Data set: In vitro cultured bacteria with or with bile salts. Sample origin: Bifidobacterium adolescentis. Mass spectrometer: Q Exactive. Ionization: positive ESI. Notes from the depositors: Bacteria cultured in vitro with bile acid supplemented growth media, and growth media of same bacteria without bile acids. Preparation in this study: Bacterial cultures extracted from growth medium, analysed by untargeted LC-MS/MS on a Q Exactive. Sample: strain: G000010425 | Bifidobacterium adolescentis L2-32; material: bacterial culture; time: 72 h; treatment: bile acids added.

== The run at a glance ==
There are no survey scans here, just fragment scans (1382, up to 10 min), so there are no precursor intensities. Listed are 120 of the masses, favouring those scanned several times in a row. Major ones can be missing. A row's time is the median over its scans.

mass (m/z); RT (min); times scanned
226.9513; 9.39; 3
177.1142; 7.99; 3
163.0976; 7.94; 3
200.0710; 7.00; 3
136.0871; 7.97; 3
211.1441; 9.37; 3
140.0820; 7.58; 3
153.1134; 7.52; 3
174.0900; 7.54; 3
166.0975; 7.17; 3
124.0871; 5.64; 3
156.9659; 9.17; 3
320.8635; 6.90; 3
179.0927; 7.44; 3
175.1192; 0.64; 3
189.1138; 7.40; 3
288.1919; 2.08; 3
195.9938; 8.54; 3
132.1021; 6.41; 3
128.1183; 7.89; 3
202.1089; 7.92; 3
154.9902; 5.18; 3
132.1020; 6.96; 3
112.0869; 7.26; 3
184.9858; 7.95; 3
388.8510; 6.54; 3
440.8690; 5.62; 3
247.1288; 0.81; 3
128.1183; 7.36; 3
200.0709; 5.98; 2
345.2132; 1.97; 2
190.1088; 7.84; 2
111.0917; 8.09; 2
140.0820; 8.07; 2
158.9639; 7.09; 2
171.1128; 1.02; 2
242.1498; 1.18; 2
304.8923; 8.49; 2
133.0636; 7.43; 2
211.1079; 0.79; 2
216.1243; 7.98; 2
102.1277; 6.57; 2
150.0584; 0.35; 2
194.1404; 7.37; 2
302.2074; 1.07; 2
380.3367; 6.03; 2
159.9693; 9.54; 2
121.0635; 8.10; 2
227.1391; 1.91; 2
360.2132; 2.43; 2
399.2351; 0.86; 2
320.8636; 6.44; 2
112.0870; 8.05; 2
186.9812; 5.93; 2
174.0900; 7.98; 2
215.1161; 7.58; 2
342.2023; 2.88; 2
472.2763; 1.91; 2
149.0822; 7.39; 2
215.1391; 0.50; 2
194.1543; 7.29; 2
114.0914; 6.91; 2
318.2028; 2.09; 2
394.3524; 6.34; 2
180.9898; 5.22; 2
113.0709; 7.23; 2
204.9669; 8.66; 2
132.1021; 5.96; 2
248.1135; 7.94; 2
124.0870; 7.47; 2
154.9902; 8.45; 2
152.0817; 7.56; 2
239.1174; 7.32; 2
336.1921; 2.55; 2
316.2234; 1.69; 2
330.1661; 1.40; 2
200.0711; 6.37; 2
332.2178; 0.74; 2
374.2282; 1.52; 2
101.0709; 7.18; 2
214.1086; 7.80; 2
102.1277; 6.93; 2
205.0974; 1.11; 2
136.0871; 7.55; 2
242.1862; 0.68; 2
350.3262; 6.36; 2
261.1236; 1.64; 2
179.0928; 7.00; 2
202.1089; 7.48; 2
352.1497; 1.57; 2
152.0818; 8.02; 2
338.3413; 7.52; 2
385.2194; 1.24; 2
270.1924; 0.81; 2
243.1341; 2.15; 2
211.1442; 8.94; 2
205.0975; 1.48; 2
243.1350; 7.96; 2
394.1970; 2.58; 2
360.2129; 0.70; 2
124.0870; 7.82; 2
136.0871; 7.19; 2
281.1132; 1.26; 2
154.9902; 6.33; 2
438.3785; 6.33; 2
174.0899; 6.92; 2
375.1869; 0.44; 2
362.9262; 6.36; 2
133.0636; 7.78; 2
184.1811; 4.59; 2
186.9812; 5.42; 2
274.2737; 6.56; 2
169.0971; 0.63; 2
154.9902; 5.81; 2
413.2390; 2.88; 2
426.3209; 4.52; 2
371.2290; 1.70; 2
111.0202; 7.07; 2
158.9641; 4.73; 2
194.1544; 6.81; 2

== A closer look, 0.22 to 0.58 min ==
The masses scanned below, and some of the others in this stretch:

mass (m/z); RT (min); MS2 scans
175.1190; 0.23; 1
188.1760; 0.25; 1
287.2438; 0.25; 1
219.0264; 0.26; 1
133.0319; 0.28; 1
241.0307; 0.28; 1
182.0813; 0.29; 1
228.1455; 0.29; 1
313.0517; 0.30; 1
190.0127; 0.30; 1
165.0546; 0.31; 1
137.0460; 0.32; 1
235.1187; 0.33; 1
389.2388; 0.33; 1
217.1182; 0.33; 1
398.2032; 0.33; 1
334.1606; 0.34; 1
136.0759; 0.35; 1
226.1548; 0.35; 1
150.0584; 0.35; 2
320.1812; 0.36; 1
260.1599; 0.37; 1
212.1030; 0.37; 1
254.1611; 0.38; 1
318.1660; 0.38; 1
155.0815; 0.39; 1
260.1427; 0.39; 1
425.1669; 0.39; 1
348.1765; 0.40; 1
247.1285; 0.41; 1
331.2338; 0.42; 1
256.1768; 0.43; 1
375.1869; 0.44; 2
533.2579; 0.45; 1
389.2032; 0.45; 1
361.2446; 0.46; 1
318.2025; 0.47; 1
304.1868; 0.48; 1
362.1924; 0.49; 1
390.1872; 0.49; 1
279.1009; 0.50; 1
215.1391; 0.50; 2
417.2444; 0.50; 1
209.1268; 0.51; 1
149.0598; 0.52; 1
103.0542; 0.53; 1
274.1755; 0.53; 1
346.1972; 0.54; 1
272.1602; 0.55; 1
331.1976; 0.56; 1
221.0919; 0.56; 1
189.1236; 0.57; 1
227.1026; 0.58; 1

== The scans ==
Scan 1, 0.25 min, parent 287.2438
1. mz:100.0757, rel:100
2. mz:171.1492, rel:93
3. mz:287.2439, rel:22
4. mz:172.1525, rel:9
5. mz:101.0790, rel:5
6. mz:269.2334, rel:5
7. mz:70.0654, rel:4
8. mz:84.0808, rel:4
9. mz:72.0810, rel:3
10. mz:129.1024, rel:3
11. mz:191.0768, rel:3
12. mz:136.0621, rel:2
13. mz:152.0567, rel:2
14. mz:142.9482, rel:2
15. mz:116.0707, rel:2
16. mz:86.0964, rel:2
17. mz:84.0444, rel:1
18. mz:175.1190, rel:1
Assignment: Likely N1,N12-Diacetylspermine, CC(=O)NCCCNCCCCNCCCNC(C)=O (C14H30N4O2, [M+H]+). Likely class: Carboximidic acids and derivatives.
Fragment ions:
- m/z 287.2439 C14H31N4O2+ (precursor)
- m/z 269.2334 C14H29N4O+ (H2O lost)
- m/z 171.1492 C9H19N2O+ from *CCCCNCCCNC(C)=O
- m/z 100.0757 C5H10NO+ from *CCCNC(C)=O
- m/z 70.0654 C4H8N+
Candidates for C14H30N4O2 [M+H]+, with the chance of each:
- N1,N12-Diacetylspermine, CC(=O)NCCCNCCCCNCCCNC(C)=O: 0.73
- something else: 0.27

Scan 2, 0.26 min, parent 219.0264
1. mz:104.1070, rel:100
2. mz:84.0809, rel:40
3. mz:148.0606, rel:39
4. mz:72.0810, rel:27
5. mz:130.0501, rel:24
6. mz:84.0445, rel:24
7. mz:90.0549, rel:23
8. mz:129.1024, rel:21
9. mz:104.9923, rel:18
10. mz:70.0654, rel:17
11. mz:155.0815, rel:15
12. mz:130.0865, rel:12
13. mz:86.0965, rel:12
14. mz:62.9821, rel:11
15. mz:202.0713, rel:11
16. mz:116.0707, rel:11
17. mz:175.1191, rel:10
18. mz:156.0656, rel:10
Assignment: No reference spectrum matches. No formula scored well. Low-mass fragments fit 130.0501 C5H8NO3+, 90.0549 C3H8NO2+, 84.0445 C4H6NO+, 70.0654 C4H8N+.

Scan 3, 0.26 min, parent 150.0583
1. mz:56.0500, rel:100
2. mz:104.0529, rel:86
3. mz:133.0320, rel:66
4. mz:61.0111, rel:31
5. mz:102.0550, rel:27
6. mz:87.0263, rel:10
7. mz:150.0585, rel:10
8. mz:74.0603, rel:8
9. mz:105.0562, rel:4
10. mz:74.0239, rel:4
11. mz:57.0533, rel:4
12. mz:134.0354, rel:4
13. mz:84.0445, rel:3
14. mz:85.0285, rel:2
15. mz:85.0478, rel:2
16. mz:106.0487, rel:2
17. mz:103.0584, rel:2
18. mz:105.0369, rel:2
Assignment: C5H11NO2S, seen as [M+H]+. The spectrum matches Methionine, CSCCC(N)C(=O)O (MSI level 2).
Fragment ions:
- m/z 150.0585 C5H12NO2S+ (precursor)
- m/z 133.0320 C5H9O2S+ (NH3 lost)
- m/z 105.0369 C4H9OS+ (CH3NO lost)
- m/z 104.0529 C4H10NS+ (CH2O2 lost)
- m/z 102.0550 C4H8NO2+ (CH4S lost)
- m/z 87.0263 C4H7S+ (CH5NO2 lost)
- m/z 85.0285 C4H5O2+
- m/z 84.0445 C4H6NO+
- m/z 74.0603 C3H8NO+ (C2H4OS lost)
- m/z 74.0239 C2H4NO2+ (C3H8S lost)
- m/z 61.0111 C2H5S+ (C3H7NO2 lost)
- m/z 56.0500 C3H6N+ (C2H6O2S lost)

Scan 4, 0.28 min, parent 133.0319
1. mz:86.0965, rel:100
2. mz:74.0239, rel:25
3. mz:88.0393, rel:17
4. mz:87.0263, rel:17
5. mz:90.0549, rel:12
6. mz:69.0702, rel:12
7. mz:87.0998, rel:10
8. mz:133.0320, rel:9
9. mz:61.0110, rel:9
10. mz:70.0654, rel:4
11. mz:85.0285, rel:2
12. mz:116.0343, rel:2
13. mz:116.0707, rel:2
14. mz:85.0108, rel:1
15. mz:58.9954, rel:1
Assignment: Comes out with scan 3, and the two masses fit one molecule, C5H11NO2S, as [M+H]+ there and [M+H-NH3]+ here. From this scan alone: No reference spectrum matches. No formula scored well. Mass differences fit CH2O2 to 87.0263. Low-mass fragments fit 69.0702 C5H9+.

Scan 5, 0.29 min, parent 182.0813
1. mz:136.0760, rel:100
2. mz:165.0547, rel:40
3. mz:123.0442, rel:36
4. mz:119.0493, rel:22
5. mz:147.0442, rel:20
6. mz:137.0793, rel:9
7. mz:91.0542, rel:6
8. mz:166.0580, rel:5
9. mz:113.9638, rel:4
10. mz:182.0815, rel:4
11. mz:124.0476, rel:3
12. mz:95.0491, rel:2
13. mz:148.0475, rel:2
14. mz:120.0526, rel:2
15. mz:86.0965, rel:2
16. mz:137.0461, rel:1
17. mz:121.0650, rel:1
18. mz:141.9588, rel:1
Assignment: [M+H]+, C9H11NO3, NC(Cc1ccc(O)cc1)C(=O)O, Tyrosine [level 2]. Belongs to Carboxylic acids and derivatives.
Fragment ions:
- m/z 182.0815 C9H12NO3+ (precursor)
- m/z 165.0547 C9H9O3+ (NH3 lost)
- m/z 147.0442 C9H7O2+ (H2O + NH3 lost)
- m/z 136.0760 C8H10NO+ (CH2O2 lost)
- m/z 123.0442 C7H7O2+ (C2H5NO lost)
- m/z 121.0650 C8H9O+ (CH3NO2 lost)
- m/z 119.0493 C8H7O+ (CH5NO2 lost)
- m/z 95.0491 C6H7O+ (C3H5NO2 lost)
- m/z 91.0542 C7H7+ (C2H5NO3 lost)

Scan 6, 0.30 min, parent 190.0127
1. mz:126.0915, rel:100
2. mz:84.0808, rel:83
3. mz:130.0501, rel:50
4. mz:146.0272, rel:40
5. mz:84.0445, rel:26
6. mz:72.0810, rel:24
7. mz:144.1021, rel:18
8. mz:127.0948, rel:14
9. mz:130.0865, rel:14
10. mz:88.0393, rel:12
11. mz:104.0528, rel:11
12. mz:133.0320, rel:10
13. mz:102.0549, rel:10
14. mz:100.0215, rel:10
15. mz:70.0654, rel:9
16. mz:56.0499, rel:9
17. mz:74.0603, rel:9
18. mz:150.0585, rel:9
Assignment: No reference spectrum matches. No formula scored well.

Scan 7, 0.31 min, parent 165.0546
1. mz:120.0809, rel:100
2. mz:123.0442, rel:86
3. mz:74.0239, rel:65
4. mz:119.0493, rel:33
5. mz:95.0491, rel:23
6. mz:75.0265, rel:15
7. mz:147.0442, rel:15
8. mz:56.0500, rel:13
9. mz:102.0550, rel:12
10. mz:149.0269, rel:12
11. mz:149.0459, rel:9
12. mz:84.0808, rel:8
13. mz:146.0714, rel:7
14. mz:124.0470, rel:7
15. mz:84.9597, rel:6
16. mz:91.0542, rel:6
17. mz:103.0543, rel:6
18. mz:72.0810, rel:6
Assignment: Appears at about the same time as scan 5, and together they fit one molecule, C9H11NO3, as [M+H]+ there and [M+H-NH3]+ here. Going by this scan only: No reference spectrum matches. No formula scored well. Mass differences fit H2O to 147.0442, C2H2O to 123.0442, CH2O2 to 119.0493. Low-mass fragments fit 103.0543 C8H7+, 102.0550 C4H8NO2+, 91.0542 C7H7+, 56.0500 C3H6N+.

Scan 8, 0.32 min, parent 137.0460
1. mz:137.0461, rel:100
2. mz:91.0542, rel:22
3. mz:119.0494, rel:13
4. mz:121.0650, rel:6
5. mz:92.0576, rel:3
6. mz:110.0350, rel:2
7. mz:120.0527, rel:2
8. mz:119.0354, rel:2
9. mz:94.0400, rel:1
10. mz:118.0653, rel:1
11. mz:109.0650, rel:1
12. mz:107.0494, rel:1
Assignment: Composition C5H5N4O+; not identified further.

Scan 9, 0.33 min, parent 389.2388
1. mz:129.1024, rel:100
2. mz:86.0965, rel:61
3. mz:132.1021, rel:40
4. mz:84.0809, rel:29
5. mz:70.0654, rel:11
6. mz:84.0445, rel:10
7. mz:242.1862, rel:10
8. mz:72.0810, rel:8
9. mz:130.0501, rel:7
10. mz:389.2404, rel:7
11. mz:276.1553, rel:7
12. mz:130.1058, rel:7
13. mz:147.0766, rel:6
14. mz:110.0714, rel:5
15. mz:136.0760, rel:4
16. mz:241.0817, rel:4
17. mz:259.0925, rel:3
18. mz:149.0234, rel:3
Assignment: Tentatively Lys-Ile-Glu, CCC(C)C(NC(=O)C(N)CCCCN)C(=O)NC(CCC(=O)O)C(=O)O or a related isomer (C17H32N4O6, [M+H]+). Likely class: Polypeptides.
Fragment ions:
- m/z 389.2404 C17H33N4O6+ (precursor)
- m/z 276.1553 C11H22N3O5+
- m/z 242.1862 C12H24N3O2+
- m/z 147.0766 C5H11N2O3+
- m/z 136.0760 C8H10NO+
- m/z 132.1021 C6H14NO2+
- m/z 130.0501 C5H8NO3+
- m/z 129.1024 C6H13N2O+
- m/z 110.0714 C5H8N3+
- m/z 86.0965 C5H12N+
- m/z 84.0809 C5H10N+
- m/z 84.0445 C4H6NO+
- m/z 72.0810 C4H10N+
- m/z 70.0654 C4H8N+
Candidates for C17H32N4O6 [M+H]+, with the chance of each:
- Lys-Ile-Glu, CCC(C)C(NC(=O)C(N)CCCCN)C(=O)NC(CCC(=O)O)C(=O)O: 0.29
- Lys-Leu-Glu, CC(C)CC(NC(=O)C(N)CCCCN)C(=O)NC(CCC(=O)O)C(=O)O: 0.09
- something else: 0.62

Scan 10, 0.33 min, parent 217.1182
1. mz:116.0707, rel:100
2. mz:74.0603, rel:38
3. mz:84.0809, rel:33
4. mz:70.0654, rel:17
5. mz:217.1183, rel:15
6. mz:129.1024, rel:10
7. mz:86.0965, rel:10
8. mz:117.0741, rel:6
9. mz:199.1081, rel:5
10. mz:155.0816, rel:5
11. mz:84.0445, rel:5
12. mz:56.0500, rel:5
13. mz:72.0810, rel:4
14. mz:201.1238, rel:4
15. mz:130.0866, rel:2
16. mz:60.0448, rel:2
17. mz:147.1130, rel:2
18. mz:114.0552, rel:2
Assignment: C9H16N2O4, seen as [M+H]+. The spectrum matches H-thr-pro-oh, CC(O)C(N)C(=O)N1CCCC1C(=O)O (MSI level 2).
Fragment ions:
- m/z 217.1183 C9H17N2O4+ (precursor)
- m/z 199.1081 C9H15N2O3+ (H2O lost)
- m/z 155.0816 C7H11N2O2+ (C2H6O2 lost)
- m/z 147.1130 C6H15N2O2+ (C3H2O2 lost)
- m/z 130.0866 C6H12NO2+ (C3H5NO2 lost)
- m/z 129.1024 C6H13N2O+ (C3H4O3 lost)
- m/z 116.0707 C5H10NO2+ from *N1CCCC1C(=O)O
- m/z 114.0552 C5H8NO2+ from *N1CCCC1C(=O)O
- m/z 86.0965 C5H12N+
- m/z 84.0809 C5H10N+
- m/z 84.0445 C4H6NO+
- m/z 74.0603 C3H8NO+
- m/z 72.0810 C4H10N+
- m/z 70.0654 C4H8N+ pyrrolinium (proline/pyrrolidine immonium)
- m/z 60.0448 C2H6NO+
- m/z 56.0500 C3H6N+

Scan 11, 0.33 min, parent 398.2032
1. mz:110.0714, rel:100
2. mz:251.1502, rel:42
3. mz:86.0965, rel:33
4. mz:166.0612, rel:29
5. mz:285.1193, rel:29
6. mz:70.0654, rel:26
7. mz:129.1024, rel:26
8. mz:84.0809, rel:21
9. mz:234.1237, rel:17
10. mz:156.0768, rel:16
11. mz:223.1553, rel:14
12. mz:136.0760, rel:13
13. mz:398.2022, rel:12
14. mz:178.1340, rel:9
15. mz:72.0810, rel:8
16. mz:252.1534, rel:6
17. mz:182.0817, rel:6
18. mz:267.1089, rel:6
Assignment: Tentatively CC(C)CC(NC(=O)C(N)Cc1cnc[nH]1)C(=O)NC(CCC(=O)O)C(=O)O or a related isomer (C17H27N5O6, [M+H]+). Likely class: Polypeptides.
Fragment ions:
- m/z 398.2022 C17H28N5O6+ (precursor)
- m/z 285.1193 C11H17N4O5+
- m/z 267.1089 C11H15N4O4+
- m/z 234.1237 C12H16N3O2+
- m/z 182.0817 C9H12NO3+
- m/z 178.1340 C10H16N3+
- m/z 166.0612 C7H8N3O2+
- m/z 156.0768 C6H10N3O2+
- m/z 136.0760 C8H10NO+
- m/z 129.1024 C6H13N2O+
- m/z 110.0714 C5H8N3+
- m/z 86.0965 C5H12N+
- m/z 84.0809 C5H10N+
- m/z 72.0810 C4H10N+
- m/z 70.0654 C4H8N+

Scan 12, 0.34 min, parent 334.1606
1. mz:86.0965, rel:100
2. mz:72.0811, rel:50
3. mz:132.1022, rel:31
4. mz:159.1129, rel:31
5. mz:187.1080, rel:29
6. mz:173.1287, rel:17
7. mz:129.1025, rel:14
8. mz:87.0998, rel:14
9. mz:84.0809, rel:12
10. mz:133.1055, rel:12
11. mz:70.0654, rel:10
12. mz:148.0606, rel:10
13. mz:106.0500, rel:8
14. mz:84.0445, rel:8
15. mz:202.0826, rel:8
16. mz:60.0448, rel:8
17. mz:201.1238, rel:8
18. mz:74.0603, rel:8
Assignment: Ion C13H24N3O7+, likely [M+H]+ of C13H23N3O7; structure open. Likely class: Polypeptides.
Fragment ions:
- m/z 202.0826 C7H12N3O4+
- m/z 201.1238 C9H17N2O3+
- m/z 187.1080 C8H15N2O3+
- m/z 173.1287 C8H17N2O2+
- m/z 159.1129 C7H15N2O2+
- m/z 148.0606 C5H10NO4+
- m/z 132.1022 C6H14NO2+
- m/z 129.1025 C6H13N2O+
- m/z 106.0500 C3H8NO3+
- m/z 86.0965 C5H12N+
- m/z 84.0809 C5H10N+
- m/z 84.0445 C4H6NO+
- m/z 74.0603 C3H8NO+
- m/z 72.0811 C4H10N+
- m/z 70.0654 C4H8N+
- m/z 60.0448 C2H6NO+
Candidates for C13H23N3O7 [M+H]+, with the chance of each:
- Ile-Ser-Asp, CCC(C)C(N)C(=O)NC(CO)C(=O)NC(CC(=O)O)C(=O)O: 0.04
- Ile-Asp-Ser, CCC(C)C(N)C(=O)NC(CC(=O)O)C(=O)NC(CO)C(=O)O: 0.03
- Leu-Ser-Asp, CC(C)CC(N)C(=O)NC(CO)C(=O)NC(CC(=O)O)C(=O)O: 0.03
- something else: 0.90

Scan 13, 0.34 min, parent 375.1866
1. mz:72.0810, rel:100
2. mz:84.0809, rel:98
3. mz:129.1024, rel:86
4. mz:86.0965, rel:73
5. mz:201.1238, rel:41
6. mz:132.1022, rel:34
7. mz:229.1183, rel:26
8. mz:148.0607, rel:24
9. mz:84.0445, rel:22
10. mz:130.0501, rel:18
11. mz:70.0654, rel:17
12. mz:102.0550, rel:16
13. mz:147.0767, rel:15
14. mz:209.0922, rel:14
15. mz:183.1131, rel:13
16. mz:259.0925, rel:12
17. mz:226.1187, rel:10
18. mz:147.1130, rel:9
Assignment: Ion C15H27N4O7+, likely [M+H]+ of C15H26N4O7; structure open.
Fragment ions:
- m/z 259.0925 C10H15N2O6+
- m/z 229.1183 C10H17N2O4+
- m/z 226.1187 C10H16N3O3+
- m/z 209.0922 C10H13N2O3+
- m/z 201.1238 C9H17N2O3+
- m/z 183.1131 C9H15N2O2+
- m/z 148.0607 C5H10NO4+
- m/z 147.1130 C6H15N2O2+
- m/z 147.0767 C5H11N2O3+
- m/z 132.1022 C6H14NO2+
- m/z 130.0501 C5H8NO3+
- m/z 129.1024 C6H13N2O+
- m/z 102.0550 C4H8NO2+
- m/z 86.0965 C5H12N+
- m/z 84.0809 C5H10N+
- m/z 84.0445 C4H6NO+
- m/z 72.0810 C4H10N+
- m/z 70.0654 C4H8N+

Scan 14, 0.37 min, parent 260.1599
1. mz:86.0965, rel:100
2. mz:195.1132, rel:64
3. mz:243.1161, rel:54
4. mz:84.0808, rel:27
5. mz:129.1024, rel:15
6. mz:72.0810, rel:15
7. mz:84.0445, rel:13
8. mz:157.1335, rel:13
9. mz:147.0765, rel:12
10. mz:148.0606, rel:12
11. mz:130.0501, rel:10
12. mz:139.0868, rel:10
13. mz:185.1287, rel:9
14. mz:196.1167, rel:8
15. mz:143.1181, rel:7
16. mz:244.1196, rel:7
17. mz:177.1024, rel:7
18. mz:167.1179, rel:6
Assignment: Ion C11H22N3O4+, likely [M+H]+ of C11H21N3O4; structure open. Likely class: Carboxylic acids and derivatives.
Fragment ions:
- m/z 195.1132 C10H15N2O2+
- m/z 185.1287 C9H17N2O2+ (C2H5NO2 lost)
- m/z 177.1024 C10H13N2O+
- m/z 167.1179 C9H15N2O+ (C2H7NO3 lost)
- m/z 157.1335 C8H17N2O+
- m/z 148.0606 C5H10NO4+
- m/z 147.0765 C5H11N2O3+
- m/z 143.1181 C7H15N2O+
- m/z 139.0868 C7H11N2O+
- m/z 130.0501 C5H8NO3+
- m/z 129.1024 C6H13N2O+
- m/z 86.0965 C5H12N+
- m/z 84.0808 C5H10N+
- m/z 84.0445 C4H6NO+
- m/z 72.0810 C4H10N+
Candidates for C11H21N3O4 [M+H]+, with the chance of each:
- leucyl-glutamine, CC(C)CC(N)C(=O)NC(CCC(N)=O)C(=O)O: 0.21
- Leucyl-Gamma-glutamate, CC(C)CC(N)C(=O)NC(=O)CCC(N)C(=O)O: 0.03
- something else: 0.76

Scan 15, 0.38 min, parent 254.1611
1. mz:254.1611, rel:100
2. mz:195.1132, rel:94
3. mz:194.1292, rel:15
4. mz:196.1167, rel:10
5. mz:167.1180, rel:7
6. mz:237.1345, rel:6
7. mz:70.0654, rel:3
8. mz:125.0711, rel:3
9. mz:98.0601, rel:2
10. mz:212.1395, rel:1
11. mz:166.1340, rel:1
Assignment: Tentatively Verpacamide A, NC(N)=NCCCC1NC(=O)C2CCCN2C1=O or a related isomer (C11H19N5O2, [M+H]+). Likely class: Carboxylic acids and derivatives.
Fragment ions:
- m/z 254.1611 C11H20N5O2+ (precursor)
- m/z 237.1345 C11H17N4O2+ (NH3 lost)
- m/z 195.1132 C10H15N2O2+ (CH5N3 lost)
- m/z 194.1292 C10H16N3O+ (CH4N2O lost)
- m/z 167.1180 C9H15N2O+ (C2H5N3O lost)

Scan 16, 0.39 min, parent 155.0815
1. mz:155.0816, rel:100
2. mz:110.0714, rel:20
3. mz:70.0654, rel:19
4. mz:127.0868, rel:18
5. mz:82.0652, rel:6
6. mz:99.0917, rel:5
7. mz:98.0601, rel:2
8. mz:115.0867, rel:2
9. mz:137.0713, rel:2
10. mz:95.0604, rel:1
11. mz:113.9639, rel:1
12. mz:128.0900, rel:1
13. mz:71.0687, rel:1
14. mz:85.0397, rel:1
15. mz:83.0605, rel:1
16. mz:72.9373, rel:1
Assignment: [M+H]+ of C7H10N2O2; probably Cyclo-prolylglycine, O=C1NCC(=O)N2CCCC12 or a near isomer. Likely class: Carboxylic acids and derivatives.
Fragment ions:
- m/z 155.0816 C7H11N2O2+ (precursor)
- m/z 137.0713 C7H9N2O+ (H2O lost)
- m/z 127.0868 C6H11N2O+ (CO lost)
- m/z 99.0917 C5H11N2+ (C2O2 lost)
- m/z 98.0601 C5H8NO+ (C2H3NO lost)
- m/z 95.0604 C5H7N2+ (C2H4O2 lost)
- m/z 82.0652 C5H8N+ (C2H3NO2 lost)
- m/z 70.0654 C4H8N+ (C3H3NO2 lost)

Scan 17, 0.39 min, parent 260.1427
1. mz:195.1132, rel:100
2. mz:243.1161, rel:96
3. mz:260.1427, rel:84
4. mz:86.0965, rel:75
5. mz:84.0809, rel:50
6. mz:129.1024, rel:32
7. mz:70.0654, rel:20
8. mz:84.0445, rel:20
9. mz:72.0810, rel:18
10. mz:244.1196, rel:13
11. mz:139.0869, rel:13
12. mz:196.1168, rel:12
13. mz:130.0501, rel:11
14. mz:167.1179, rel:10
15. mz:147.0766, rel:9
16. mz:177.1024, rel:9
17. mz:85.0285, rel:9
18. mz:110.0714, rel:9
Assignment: Ion C11H22N3O2S+, likely [M+H]+ of C11H21N3O2S; structure open.
Fragment ions:
- m/z 260.1427 C11H22N3O2S+ (precursor)
- m/z 243.1161 C11H19N2O2S+ (NH3 lost)
- m/z 195.1132 C10H15N2O2+
- m/z 177.1024 C10H13N2O+
- m/z 167.1179 C9H15N2O+ (C2H7NOS lost)
- m/z 139.0869 C7H11N2O+
- m/z 129.1024 C6H13N2O+
- m/z 110.0714 C5H8N3+
- m/z 86.0965 C5H12N+
- m/z 85.0285 C4H5O2+
- m/z 84.0809 C5H10N+
- m/z 84.0445 C4H6NO+
- m/z 72.0810 C4H10N+
- m/z 70.0654 C4H8N+
Candidates for C11H21N3O2S [M+H]+, with the chance of each:
- CSCCC1NC(=O)C(CCCCN)NC1=O (in silico): 0.10
- something else: 0.90

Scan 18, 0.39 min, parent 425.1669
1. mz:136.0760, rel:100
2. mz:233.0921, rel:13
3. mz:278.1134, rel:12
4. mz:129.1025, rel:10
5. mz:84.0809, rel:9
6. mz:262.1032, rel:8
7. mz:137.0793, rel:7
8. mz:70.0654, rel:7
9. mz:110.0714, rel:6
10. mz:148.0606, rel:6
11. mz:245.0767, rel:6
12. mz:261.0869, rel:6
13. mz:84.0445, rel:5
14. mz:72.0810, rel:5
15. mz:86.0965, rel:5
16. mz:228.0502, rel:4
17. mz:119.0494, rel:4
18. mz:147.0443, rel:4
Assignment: Tentatively Tyr-Asn-Glu, NC(=O)CC(NC(=O)C(N)Cc1ccc(O)cc1)C(=O)NC(CCC(=O)O)C(=O)O or a related isomer (C18H24N4O8, [M+H]+). Likely class: Polypeptides.
Fragment ions:
- m/z 278.1134 C13H16N3O4+
- m/z 262.1032 C9H16N3O6+
- m/z 261.0869 C13H13N2O4+
- m/z 245.0767 C9H13N2O6+
- m/z 233.0921 C12H13N2O3+
- m/z 228.0502 C9H10NO6+
- m/z 148.0606 C5H10NO4+
- m/z 136.0760 C8H10NO+
- m/z 129.1025 C6H13N2O+
- m/z 119.0494 C8H7O+
- m/z 110.0714 C5H8N3+
- m/z 86.0965 C5H12N+
- m/z 84.0809 C5H10N+
- m/z 84.0445 C4H6NO+
- m/z 72.0810 C4H10N+
- m/z 70.0654 C4H8N+

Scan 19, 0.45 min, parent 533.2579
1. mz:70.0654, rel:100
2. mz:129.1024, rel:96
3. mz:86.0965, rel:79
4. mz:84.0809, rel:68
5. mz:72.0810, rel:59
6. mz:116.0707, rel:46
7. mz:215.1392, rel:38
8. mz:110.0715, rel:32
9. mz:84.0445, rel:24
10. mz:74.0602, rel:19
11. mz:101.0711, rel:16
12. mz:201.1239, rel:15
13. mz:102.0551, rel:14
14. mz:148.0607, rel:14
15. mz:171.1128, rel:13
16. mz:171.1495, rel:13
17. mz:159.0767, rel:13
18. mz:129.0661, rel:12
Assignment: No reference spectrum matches. No formula scored well. Low-mass fragments fit 171.1495 C9H19N2O+, 159.0767 C6H11N2O3+, 129.1024 C6H13N2O+, 129.0661 C5H9N2O2+, 116.0707 C5H10NO2+, 102.0551 C4H8NO2+, 101.0711 C4H9N2O+, 86.0965 C5H12N+, 84.0809 C5H10N+, 84.0445 C4H6NO+, 74.0602 C3H8NO+, 72.0810 C4H10N+, 70.0654 C4H8N+.

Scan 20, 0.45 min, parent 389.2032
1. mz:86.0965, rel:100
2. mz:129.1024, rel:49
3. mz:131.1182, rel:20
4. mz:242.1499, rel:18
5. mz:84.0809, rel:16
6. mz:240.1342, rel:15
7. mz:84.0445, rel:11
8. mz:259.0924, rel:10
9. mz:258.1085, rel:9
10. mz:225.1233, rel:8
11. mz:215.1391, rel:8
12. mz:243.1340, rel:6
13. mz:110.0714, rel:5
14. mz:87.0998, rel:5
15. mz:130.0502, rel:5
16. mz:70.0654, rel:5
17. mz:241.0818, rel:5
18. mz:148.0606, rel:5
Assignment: Ion C16H29N4O7+, likely [M+H]+ of C16H28N4O7; structure open.
Fragment ions:
- m/z 259.0924 C10H15N2O6+
- m/z 258.1085 C10H16N3O5+
- m/z 243.1340 C11H19N2O4+
- m/z 242.1499 C11H20N3O3+
- m/z 241.0818 C10H13N2O5+
- m/z 240.1342 C11H18N3O3+
- m/z 225.1233 C11H17N2O3+
- m/z 215.1391 C10H19N2O3+
- m/z 148.0606 C5H10NO4+
- m/z 131.1182 C6H15N2O+
- m/z 130.0502 C5H8NO3+
- m/z 129.1024 C6H13N2O+
- m/z 110.0714 C5H8N3+
- m/z 86.0965 C5H12N+
- m/z 84.0809 C5H10N+
- m/z 84.0445 C4H6NO+
- m/z 70.0654 C4H8N+
Candidates for C16H28N4O7 [M+H]+, with the chance of each:
- Ile-Gln-Glu, CCC(C)C(N)C(=O)NC(CCC(N)=O)C(=O)NC(CCC(=O)O)C(=O)O: 0.17
- Leu-Gln-Glu, CC(C)CC(N)C(=O)NC(CCC(N)=O)C(=O)NC(CCC(=O)O)C(=O)O: 0.11
- something else: 0.72

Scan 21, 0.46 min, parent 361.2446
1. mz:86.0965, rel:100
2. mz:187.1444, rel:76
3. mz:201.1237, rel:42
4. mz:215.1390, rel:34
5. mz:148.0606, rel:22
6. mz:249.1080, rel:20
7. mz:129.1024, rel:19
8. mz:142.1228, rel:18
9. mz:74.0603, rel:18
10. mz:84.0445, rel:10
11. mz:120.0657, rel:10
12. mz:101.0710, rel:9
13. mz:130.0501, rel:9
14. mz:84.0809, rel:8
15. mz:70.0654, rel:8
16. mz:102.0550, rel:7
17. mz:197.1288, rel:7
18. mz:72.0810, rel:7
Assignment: Ion C16H33N4O5+, likely [M+H]+ of C16H32N4O5; structure open. A better scan would help confirm this.
Fragment ions:
- m/z 215.1390 C10H19N2O3+
- m/z 201.1237 C9H17N2O3+
- m/z 197.1288 C10H17N2O2+
- m/z 187.1444 C9H19N2O2+
- m/z 148.0606 C5H10NO4+
- m/z 142.1228 C8H16NO+
- m/z 130.0501 C5H8NO3+
- m/z 129.1024 C6H13N2O+
- m/z 120.0657 C4H10NO3+
- m/z 102.0550 C4H8NO2+
- m/z 101.0710 C4H9N2O+
- m/z 86.0965 C5H12N+
- m/z 84.0809 C5H10N+
- m/z 84.0445 C4H6NO+
- m/z 74.0603 C3H8NO+
- m/z 72.0810 C4H10N+
- m/z 70.0654 C4H8N+

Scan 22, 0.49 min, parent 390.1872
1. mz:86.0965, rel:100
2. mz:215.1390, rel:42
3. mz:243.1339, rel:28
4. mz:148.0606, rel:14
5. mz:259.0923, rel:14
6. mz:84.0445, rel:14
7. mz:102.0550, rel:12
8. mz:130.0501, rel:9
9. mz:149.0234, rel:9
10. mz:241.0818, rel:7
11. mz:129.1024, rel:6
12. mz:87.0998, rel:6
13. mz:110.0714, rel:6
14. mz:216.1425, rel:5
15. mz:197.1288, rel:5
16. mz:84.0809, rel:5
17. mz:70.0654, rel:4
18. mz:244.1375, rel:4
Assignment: Tentatively Leu-Glu-Glu, CC(C)CC(N)C(=O)NC(CCC(=O)O)C(=O)NC(CCC(=O)O)C(=O)O or a related isomer (C16H27N3O8, [M+H]+). Likely class: Polypeptides.
Fragment ions:
- m/z 259.0923 C10H15N2O6+
- m/z 243.1339 C11H19N2O4+
- m/z 241.0818 C10H13N2O5+
- m/z 215.1390 C10H19N2O3+
- m/z 197.1288 C10H17N2O2+
- m/z 149.0234 C8H5O3+
- m/z 148.0606 C5H10NO4+
- m/z 130.0501 C5H8NO3+
- m/z 129.1024 C6H13N2O+
- m/z 110.0714 C5H8N3+
- m/z 102.0550 C4H8NO2+
- m/z 86.0965 C5H12N+
- m/z 84.0809 C5H10N+
- m/z 84.0445 C4H6NO+
- m/z 70.0654 C4H8N+
Candidates for C16H27N3O8 [M+H]+, with the chance of each:
- Leu-Glu-Glu, CC(C)CC(N)C(=O)NC(CCC(=O)O)C(=O)NC(CCC(=O)O)C(=O)O: 0.40
- Ile-Glu-Glu, CCC(C)C(N)C(=O)NC(CCC(=O)O)C(=O)NC(CCC(=O)O)C(=O)O: 0.06
- something else: 0.54

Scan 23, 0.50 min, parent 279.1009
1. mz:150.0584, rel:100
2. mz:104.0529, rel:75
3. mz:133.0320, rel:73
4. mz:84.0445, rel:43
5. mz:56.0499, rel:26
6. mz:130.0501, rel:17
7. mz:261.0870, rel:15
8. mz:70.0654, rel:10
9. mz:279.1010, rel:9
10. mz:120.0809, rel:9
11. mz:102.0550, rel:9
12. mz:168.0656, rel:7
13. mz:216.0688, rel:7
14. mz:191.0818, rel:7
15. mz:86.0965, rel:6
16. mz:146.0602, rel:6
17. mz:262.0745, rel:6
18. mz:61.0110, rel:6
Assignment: [M+H]+ of gamma-Glutamylmethionine (C10H18N2O5S); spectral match. CSCCC(NC(=O)CCC(N)C(=O)O)C(=O)O Stereochemistry is not determined. Belongs to Organic acids and derivatives / Carboxylic acids and derivatives.
Fragment ions:
- m/z 279.1010 C10H19N2O5S+ (precursor)
- m/z 262.0745 C10H16NO5S+ (NH3 lost)
- m/z 216.0688 C9H14NO3S+ (CH5NO2 lost)
- m/z 168.0656 C8H10NO3+
- m/z 150.0584 C5H12NO2S+ from *NC(CCSC)C(=O)O
- m/z 133.0320 C5H9O2S+ from *C(CCSC)C(=O)O
- m/z 130.0501 C5H8NO3+ from *C(=O)CCC(N)C(=O)O
- m/z 104.0529 C4H10NS+
- m/z 102.0550 C4H8NO2+ from *CCC(N)C(=O)O
- m/z 84.0445 C4H6NO+
- m/z 61.0110 C2H5S+
- m/z 56.0499 C3H6N+

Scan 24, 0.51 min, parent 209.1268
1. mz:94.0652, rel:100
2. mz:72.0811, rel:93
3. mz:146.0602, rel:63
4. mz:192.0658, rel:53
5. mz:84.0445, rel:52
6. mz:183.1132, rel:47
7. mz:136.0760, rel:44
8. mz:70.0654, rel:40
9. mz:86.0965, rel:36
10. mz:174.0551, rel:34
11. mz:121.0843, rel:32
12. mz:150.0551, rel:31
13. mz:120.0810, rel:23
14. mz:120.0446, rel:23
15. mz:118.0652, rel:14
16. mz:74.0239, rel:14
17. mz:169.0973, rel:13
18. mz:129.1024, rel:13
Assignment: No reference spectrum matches. No formula scored well. Low-mass fragments fit 129.1024 C6H13N2O+, 120.0810 C8H10N+, 118.0652 C8H8N+, 94.0652 C6H8N+, 86.0965 C5H12N+, 84.0445 C4H6NO+, 74.0239 C2H4NO2+, 72.0811 C4H10N+, 70.0654 C4H8N+.

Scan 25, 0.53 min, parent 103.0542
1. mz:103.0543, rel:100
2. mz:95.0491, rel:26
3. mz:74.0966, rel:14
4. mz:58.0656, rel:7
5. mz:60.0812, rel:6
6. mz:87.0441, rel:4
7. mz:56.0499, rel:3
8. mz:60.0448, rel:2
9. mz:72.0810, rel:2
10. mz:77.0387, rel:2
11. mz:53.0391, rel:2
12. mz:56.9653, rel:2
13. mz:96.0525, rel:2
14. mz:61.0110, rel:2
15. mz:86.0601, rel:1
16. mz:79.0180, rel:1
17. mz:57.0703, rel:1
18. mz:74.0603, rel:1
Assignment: Composition C8H7+; not identified further. This ion alone may not settle the call.

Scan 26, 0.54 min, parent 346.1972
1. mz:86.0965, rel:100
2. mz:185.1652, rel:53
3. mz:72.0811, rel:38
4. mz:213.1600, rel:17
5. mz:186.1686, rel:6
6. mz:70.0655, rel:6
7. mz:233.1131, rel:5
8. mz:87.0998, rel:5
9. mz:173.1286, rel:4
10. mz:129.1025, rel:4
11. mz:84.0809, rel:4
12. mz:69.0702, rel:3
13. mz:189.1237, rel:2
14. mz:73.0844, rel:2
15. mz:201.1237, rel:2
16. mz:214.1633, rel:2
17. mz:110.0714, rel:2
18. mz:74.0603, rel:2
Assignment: Ion C15H28N3O6+, likely [M+H]+ of C15H27N3O6; structure open.
Fragment ions:
- m/z 233.1131 C9H17N2O5+
- m/z 213.1600 C11H21N2O2+
- m/z 185.1652 C10H21N2O+
- m/z 173.1286 C8H17N2O2+
- m/z 129.1025 C6H13N2O+
- m/z 86.0965 C5H12N+
- m/z 84.0809 C5H10N+
- m/z 72.0811 C4H10N+
- m/z 70.0655 C4H8N+
Candidates for C15H27N3O6 [M+H]+, with the chance of each:
- Val-Leu-Asp, CC(C)CC(NC(=O)C(N)C(C)C)C(=O)NC(CC(=O)O)C(=O)O: 0.11
- Val-Ile-Asp, CCC(C)C(NC(=O)C(N)C(C)C)C(=O)NC(CC(=O)O)C(=O)O: 0.05
- Leu-Val-Asp, CC(C)CC(N)C(=O)NC(C(=O)NC(CC(=O)O)C(=O)O)C(C)C: 0.03
- something else: 0.81

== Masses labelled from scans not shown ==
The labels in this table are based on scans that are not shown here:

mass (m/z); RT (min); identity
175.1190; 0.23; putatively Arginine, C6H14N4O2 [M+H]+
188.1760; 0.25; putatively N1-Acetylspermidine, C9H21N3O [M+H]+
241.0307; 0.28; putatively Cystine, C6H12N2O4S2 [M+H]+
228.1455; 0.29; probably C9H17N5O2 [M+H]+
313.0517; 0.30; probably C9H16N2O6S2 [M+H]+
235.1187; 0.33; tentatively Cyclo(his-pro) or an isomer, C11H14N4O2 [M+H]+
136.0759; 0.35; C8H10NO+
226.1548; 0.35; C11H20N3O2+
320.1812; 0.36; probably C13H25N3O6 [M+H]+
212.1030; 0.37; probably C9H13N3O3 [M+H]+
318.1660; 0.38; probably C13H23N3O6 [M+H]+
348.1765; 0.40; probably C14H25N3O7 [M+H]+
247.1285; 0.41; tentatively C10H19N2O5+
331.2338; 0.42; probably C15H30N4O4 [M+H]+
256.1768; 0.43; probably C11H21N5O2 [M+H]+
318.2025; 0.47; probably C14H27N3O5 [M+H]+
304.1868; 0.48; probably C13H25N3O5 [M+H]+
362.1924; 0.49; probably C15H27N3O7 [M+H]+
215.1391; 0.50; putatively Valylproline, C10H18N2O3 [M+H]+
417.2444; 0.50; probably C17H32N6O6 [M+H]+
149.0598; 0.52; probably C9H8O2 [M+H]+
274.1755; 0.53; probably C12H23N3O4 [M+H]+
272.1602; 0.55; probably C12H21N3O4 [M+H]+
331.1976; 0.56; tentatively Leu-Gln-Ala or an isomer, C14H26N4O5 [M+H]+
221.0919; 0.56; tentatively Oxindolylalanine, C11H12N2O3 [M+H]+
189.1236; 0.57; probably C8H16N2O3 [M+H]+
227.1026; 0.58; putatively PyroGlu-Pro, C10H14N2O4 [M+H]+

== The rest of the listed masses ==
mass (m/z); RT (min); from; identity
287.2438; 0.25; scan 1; likely N1,N12-Diacetylspermine, C14H30N4O2 [M+H]+
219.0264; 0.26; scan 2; not assigned
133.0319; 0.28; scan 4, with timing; probably [M+H-NH3]+ of the molecule that gives 150.0584 (putatively Methionine)
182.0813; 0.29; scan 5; putatively Tyrosine, C9H11NO3 [M+H]+
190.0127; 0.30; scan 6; not assigned
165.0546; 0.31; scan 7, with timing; probably [M+H-NH3]+ of the molecule that gives 182.0813 (putatively Tyrosine)
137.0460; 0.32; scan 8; probably C5H5N4O+
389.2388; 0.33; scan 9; tentatively Lys-Ile-Glu or an isomer, C17H32N4O6 [M+H]+
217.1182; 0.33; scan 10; putatively H-thr-pro-oh, C9H16N2O4 [M+H]+
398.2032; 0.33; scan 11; tentatively CC(C)CC(NC(=O)C(N)Cc1cnc[nH]1)C(=O)NC(CCC(=O)O)C(=O)O or an isomer, C17H27N5O6 [M+H]+
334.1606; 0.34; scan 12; probably C13H23N3O7 [M+H]+
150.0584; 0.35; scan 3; putatively Methionine, C5H11NO2S [M+H]+
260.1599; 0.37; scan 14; probably C11H21N3O4 [M+H]+
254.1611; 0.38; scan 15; tentatively Verpacamide A or an isomer, C11H19N5O2 [M+H]+
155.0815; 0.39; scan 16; likely Cyclo-prolylglycine or an isomer, C7H10N2O2 [M+H]+
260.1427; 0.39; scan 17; probably C11H21N3O2S [M+H]+
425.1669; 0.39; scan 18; tentatively Tyr-Asn-Glu or an isomer, C18H24N4O8 [M+H]+
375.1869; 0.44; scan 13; probably C15H26N4O7 [M+H]+
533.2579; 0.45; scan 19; not assigned
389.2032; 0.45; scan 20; probably C16H28N4O7 [M+H]+
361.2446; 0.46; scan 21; probably C16H32N4O5 [M+H]+
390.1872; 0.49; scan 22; tentatively Leu-Glu-Glu or an isomer, C16H27N3O8 [M+H]+
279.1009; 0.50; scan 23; putatively gamma-Glutamylmethionine, C10H18N2O5S [M+H]+
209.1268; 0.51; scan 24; not assigned
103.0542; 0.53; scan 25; probably C8H7+
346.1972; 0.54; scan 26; probably C15H27N3O6 [M+H]+

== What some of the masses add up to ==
- At 0.29 min, 2 masses probably come from one molecule, putatively Tyrosine (C9H11NO3): 182.0813 [M+H]+ and 165.0546 [M+H-NH3]+.
- At 0.35 min, 2 masses probably come from one molecule, putatively Methionine (C5H11NO2S): 150.0584 [M+H]+ and 133.0319 [M+H-NH3]+.